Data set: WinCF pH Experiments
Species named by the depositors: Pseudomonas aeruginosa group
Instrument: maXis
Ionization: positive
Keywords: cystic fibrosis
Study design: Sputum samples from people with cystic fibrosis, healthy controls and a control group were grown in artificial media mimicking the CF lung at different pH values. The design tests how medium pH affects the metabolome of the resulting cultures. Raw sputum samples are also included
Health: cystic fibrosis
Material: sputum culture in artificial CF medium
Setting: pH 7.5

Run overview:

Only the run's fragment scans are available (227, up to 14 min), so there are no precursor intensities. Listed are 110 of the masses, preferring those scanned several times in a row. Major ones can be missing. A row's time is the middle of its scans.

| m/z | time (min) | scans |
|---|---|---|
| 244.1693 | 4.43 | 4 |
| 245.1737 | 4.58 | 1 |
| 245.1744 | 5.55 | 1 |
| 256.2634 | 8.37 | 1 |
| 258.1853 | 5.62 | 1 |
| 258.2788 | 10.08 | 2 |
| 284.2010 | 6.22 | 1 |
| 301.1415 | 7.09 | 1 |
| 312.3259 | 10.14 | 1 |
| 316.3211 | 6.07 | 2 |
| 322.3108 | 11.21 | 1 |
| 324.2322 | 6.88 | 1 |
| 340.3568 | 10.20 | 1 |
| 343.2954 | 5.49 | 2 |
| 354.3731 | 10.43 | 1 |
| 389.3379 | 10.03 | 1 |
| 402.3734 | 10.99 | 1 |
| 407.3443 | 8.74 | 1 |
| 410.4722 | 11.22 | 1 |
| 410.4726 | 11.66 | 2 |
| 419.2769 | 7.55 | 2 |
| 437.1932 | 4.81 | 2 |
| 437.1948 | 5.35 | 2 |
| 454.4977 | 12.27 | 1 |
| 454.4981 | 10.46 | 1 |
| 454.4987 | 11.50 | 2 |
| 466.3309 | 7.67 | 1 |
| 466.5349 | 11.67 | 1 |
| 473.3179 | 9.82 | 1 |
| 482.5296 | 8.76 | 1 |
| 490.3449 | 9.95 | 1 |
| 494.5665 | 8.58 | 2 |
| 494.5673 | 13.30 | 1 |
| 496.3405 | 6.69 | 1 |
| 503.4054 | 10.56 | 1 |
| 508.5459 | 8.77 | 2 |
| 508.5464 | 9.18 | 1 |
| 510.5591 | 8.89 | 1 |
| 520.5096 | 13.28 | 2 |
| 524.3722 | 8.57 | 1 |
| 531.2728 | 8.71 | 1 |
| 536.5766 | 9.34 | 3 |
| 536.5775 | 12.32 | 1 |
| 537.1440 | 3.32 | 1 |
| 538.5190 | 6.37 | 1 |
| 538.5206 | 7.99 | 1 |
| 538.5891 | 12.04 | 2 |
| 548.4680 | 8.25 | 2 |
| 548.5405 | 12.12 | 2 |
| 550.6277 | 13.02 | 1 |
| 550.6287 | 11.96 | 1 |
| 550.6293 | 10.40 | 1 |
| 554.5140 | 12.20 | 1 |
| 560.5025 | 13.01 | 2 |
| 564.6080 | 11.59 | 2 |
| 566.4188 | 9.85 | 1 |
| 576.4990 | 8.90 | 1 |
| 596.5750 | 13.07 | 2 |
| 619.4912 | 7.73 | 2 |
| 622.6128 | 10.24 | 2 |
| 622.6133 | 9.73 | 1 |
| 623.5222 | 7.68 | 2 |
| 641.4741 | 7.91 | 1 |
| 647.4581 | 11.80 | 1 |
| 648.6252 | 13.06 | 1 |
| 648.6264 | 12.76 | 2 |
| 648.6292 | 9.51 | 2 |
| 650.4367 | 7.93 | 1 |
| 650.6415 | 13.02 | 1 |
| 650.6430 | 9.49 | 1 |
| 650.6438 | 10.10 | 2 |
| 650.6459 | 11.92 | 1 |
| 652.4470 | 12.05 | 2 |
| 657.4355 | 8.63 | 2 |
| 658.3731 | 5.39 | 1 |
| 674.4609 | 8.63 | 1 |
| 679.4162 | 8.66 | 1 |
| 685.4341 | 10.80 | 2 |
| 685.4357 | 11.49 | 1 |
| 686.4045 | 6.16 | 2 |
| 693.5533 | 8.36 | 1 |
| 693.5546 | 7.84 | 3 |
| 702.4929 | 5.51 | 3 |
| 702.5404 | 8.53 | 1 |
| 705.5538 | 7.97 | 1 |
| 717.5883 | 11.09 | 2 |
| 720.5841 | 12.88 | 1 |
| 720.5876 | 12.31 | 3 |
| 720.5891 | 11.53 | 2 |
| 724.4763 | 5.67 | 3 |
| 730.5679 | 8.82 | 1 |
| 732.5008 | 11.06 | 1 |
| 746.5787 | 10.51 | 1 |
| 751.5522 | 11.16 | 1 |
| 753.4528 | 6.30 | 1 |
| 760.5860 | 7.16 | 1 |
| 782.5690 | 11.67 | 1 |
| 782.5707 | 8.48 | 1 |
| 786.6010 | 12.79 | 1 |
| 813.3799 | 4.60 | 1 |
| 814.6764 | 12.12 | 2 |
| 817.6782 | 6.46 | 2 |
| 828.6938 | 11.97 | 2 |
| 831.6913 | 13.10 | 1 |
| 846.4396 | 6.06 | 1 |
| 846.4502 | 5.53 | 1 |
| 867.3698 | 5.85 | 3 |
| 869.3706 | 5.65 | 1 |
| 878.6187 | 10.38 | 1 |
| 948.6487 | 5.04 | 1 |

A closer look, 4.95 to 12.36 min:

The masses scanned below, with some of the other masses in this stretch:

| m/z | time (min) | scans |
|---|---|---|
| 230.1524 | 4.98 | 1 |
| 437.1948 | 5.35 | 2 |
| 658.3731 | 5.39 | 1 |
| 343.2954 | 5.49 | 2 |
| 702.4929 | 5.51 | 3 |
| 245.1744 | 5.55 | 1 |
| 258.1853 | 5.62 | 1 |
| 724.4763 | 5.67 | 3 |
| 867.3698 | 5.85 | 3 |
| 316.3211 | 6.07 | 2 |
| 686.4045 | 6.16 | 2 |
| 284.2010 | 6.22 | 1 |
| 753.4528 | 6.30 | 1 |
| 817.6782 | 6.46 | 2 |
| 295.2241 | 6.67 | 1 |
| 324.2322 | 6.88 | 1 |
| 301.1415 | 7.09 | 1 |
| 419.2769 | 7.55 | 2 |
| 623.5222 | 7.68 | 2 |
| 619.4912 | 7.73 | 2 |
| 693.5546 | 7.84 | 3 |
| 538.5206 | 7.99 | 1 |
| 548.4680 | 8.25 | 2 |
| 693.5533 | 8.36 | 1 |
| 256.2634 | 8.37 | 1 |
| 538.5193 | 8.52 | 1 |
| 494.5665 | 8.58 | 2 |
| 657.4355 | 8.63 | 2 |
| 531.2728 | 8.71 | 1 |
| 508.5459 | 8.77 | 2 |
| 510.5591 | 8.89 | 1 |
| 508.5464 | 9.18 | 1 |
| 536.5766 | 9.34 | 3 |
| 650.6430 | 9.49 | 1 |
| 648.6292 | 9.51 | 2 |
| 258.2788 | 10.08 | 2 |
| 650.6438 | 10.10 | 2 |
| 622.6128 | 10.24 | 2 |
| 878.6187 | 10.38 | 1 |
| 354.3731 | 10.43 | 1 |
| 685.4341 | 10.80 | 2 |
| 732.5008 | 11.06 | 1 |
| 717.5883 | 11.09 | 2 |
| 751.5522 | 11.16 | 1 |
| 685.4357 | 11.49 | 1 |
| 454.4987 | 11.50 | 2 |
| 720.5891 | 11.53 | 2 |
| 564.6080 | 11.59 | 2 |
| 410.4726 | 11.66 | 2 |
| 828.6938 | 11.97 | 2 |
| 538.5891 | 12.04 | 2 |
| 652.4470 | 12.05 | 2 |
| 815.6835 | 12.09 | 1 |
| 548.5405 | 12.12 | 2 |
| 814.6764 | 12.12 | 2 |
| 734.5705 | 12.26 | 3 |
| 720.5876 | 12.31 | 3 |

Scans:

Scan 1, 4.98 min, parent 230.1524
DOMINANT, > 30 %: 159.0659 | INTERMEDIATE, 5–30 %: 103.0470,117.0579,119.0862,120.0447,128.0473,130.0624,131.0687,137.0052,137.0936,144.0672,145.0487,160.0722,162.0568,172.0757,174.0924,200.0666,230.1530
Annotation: Ion formula C15H20NO+; adduct and structure open. This scan alone may not settle the call. Some main peaks are unassigned, so the spectrum may be mixed.

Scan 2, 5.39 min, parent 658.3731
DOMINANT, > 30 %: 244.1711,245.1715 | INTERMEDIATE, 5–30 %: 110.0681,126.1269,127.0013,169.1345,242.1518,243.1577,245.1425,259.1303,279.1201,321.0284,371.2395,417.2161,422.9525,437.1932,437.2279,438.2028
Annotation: Small ions: 169.1345 C9H17N2O+, 126.1269 C8H16N+. No formula scored well. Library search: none.

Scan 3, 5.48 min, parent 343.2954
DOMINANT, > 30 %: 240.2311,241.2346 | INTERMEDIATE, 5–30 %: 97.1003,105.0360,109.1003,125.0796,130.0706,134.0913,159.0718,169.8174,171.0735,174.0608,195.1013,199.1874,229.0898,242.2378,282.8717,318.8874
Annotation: Ion formula C19H39N2O3+; adduct and structure open. Estimated probability 0.99.

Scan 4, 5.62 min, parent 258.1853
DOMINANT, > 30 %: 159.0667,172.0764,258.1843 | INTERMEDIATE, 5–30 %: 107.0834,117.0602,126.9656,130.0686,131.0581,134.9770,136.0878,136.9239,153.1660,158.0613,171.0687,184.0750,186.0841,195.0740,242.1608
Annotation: Likely formula C17H23NO ([M+H]+, ion C17H24NO+).

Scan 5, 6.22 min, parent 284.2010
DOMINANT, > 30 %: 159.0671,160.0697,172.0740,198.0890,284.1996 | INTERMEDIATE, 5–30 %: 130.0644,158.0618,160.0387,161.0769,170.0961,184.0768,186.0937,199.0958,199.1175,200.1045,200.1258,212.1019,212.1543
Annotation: Ion formula probably C19H26NO+. This scan alone may not settle the call.

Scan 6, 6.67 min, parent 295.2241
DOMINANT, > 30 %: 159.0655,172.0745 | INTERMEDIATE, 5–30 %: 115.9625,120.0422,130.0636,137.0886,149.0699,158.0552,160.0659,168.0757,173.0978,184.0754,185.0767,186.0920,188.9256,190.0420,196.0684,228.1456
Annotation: No formula scored well. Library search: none.

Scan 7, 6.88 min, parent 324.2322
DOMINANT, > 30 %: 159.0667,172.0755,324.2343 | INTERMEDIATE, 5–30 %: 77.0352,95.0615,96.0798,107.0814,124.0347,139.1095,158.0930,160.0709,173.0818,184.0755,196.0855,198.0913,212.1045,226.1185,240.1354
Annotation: Ranked ion formulas (unconfirmed): C22H30NO+, score 0.71. The first would be C22H29NO as [M+H]+. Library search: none.

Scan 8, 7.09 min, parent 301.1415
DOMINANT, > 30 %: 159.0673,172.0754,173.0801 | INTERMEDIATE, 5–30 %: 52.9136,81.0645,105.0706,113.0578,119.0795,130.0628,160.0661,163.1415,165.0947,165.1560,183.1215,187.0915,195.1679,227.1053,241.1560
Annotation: Small ions: 105.0706 C8H9+. No formula scored well. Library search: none.

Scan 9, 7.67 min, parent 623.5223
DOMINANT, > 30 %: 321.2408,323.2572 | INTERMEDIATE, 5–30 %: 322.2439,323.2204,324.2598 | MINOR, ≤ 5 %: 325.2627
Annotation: Ion formula C36H72NaO6+; adduct and structure open. Estimated probability 0.94. Likely class: Fatty Acyls.

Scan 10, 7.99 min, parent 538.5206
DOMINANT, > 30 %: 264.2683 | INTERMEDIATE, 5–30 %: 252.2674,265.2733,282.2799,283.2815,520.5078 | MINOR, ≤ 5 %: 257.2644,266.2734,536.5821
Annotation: Cer 18:1;O2/16:0, C34H67NO3, [M+H]+; ceramide by its class-specific fragments.

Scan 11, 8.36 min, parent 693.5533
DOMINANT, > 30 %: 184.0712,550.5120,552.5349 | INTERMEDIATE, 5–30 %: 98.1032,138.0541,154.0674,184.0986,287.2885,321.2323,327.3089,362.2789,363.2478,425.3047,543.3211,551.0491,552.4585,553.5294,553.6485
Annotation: Mass differences fit C2H8NO4P to 552.5349. Ion formula probably C37H78N2O7P+. This scan alone may not settle the call. Estimated probability 0.83.

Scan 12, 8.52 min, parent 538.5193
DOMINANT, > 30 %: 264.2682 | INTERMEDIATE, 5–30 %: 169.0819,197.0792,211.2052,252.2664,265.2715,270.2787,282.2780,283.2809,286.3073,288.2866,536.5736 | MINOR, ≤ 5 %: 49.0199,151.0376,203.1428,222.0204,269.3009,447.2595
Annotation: ceramide; Cer 18:1;O2/16:0; C34H67NO3; [M+H]+.

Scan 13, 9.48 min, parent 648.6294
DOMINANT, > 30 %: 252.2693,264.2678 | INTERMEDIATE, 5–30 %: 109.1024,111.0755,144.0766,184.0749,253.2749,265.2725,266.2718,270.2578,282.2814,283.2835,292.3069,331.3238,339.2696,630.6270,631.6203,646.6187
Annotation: Fragments are those of a ceramide. Mass fits Cer 18:1;O2/24:1, C42H81NO3, as [M+H]+.

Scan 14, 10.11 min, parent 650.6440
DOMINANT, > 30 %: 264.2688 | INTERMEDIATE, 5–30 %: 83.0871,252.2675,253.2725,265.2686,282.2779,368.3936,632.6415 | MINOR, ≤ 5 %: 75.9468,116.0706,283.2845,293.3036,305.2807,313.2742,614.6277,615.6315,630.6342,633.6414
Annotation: Fragments are those of a ceramide. Mass fits Cer 18:1;O2/24:0, C42H83NO3, as [M+H]+.

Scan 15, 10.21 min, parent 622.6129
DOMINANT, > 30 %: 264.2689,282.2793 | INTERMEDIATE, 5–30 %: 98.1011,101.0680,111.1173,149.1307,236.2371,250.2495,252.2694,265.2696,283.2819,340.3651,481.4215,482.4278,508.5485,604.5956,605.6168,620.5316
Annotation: [M+H]+ of Cer 18:1;O2/22:0, C40H79NO3 (rule-based lipid annotation).

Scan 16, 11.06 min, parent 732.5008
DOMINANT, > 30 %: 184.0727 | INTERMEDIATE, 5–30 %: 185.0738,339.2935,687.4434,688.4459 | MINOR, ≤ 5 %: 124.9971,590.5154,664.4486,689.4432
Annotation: Mass differences fit C2H7N to 687.4434. A weak lead: PC 34:6, C42H72NO8P, [M+H-H2O]+. This scan alone may not settle the call. Estimated probability 0.51.

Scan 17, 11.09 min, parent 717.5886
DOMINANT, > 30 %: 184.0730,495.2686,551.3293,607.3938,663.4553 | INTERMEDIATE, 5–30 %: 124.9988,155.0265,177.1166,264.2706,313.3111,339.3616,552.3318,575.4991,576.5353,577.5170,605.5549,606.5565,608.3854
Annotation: Fragments are those of a sphingomyelin. Mass fits SM 35:1;O2, C40H81N2O6P, as [M+H]+.

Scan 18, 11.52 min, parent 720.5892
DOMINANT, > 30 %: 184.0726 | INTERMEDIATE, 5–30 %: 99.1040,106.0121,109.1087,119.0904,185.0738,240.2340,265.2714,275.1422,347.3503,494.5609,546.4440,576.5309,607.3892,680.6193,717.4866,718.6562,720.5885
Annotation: Lipid: PC O-32:0 (C40H82NO7P, [M+H]+).

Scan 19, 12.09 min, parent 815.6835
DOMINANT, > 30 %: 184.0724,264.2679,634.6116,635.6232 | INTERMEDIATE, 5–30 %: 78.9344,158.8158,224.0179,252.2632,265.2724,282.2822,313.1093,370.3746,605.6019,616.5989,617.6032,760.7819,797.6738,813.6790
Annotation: Mass differences fit H2O to 797.6738, C6H12O6 to 635.6232. No formula scored well. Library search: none.

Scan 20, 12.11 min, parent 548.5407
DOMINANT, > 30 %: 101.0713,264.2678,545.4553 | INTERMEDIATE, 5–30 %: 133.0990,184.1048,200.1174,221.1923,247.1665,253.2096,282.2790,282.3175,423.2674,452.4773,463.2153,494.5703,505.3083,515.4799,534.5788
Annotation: The fragments point to ceramide: Cer 18:1;O2/18:0, C36H71NO3, [M+H-H2O]+.

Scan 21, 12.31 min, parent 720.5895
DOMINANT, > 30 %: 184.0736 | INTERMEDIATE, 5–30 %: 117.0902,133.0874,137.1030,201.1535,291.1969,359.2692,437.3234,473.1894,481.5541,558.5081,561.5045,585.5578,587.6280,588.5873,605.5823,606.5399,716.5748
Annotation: [M+H]+ of PC O-32:0, C40H82NO7P (rule-based lipid annotation).

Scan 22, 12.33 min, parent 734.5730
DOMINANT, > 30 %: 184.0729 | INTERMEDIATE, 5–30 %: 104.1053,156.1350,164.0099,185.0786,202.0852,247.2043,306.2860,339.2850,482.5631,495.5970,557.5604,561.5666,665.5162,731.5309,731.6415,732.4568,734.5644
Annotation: Level 3: PC 32:0 | C40H80NO8P | [M+H]+.

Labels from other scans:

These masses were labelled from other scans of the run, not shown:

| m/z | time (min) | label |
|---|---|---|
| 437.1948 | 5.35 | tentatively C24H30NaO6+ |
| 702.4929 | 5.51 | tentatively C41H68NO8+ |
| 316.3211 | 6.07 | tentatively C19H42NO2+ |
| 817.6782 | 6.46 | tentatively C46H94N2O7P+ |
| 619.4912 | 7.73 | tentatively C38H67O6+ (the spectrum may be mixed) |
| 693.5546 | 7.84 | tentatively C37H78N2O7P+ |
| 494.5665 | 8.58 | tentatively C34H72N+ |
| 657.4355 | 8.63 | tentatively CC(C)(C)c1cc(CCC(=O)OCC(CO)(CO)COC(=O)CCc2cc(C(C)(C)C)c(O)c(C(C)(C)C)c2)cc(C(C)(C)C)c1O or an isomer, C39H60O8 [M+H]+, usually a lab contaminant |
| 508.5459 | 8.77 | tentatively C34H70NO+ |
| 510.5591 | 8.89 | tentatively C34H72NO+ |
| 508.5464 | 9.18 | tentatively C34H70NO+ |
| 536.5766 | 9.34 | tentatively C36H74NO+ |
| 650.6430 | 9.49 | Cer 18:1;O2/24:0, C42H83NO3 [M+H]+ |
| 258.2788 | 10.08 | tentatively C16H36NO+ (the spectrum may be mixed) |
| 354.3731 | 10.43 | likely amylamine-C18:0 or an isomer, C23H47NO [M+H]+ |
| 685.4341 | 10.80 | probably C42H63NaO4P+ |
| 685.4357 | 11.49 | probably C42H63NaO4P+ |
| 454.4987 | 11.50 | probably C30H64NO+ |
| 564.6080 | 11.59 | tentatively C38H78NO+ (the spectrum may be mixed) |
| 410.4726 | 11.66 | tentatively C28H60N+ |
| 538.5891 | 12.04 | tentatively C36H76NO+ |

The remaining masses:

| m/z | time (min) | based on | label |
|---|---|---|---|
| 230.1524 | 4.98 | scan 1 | probably C15H20NO+ (the spectrum may be mixed) |
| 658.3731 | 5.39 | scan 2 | unknown |
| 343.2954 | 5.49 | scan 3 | C19H39N2O3+ |
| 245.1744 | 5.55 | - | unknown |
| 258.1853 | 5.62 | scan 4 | probably C17H23NO [M+H]+ |
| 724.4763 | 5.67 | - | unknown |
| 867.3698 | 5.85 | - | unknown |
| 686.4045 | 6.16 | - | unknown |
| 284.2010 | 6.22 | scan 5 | tentatively C19H26NO+ |
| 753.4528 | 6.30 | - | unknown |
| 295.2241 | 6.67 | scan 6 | unknown |
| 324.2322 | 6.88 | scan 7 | unknown |
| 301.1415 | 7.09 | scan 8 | unknown |
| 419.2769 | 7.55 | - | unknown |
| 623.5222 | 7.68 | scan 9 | C36H72NaO6+ |
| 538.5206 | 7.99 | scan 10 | Cer 18:1;O2/16:0, C34H67NO3 [M+H]+ |
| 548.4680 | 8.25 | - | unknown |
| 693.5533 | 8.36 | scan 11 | tentatively C37H78N2O7P+ |
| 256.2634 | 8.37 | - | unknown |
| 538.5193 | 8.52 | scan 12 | Cer 18:1;O2/16:0, C34H67NO3 [M+H]+ |
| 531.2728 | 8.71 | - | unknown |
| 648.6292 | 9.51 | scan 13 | Cer 18:1;O2/24:1, C42H81NO3 [M+H]+ |
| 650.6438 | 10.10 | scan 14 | Cer 18:1;O2/24:0, C42H83NO3 [M+H]+ |
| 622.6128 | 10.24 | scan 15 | Cer 18:1;O2/22:0, C40H79NO3 [M+H]+ |
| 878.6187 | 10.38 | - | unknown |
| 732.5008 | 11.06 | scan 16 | tentatively PC 34:6, C42H72NO8P [M+H-H2O]+ |
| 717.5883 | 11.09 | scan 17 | SM 35:1;O2, C40H81N2O6P [M+H]+ |
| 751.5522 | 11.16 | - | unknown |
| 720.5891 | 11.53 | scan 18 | PC O-32:0, C40H82NO7P [M+H]+ |
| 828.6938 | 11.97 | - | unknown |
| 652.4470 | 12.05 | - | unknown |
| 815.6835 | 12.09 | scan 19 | unknown |
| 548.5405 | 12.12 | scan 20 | Cer 18:1;O2/18:0, C36H71NO3 [M+H-H2O]+ |
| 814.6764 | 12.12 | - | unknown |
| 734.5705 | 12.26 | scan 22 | PC 32:0, C40H80NO8P [M+H]+ |
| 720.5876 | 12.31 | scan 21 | PC O-32:0, C40H82NO7P [M+H]+ |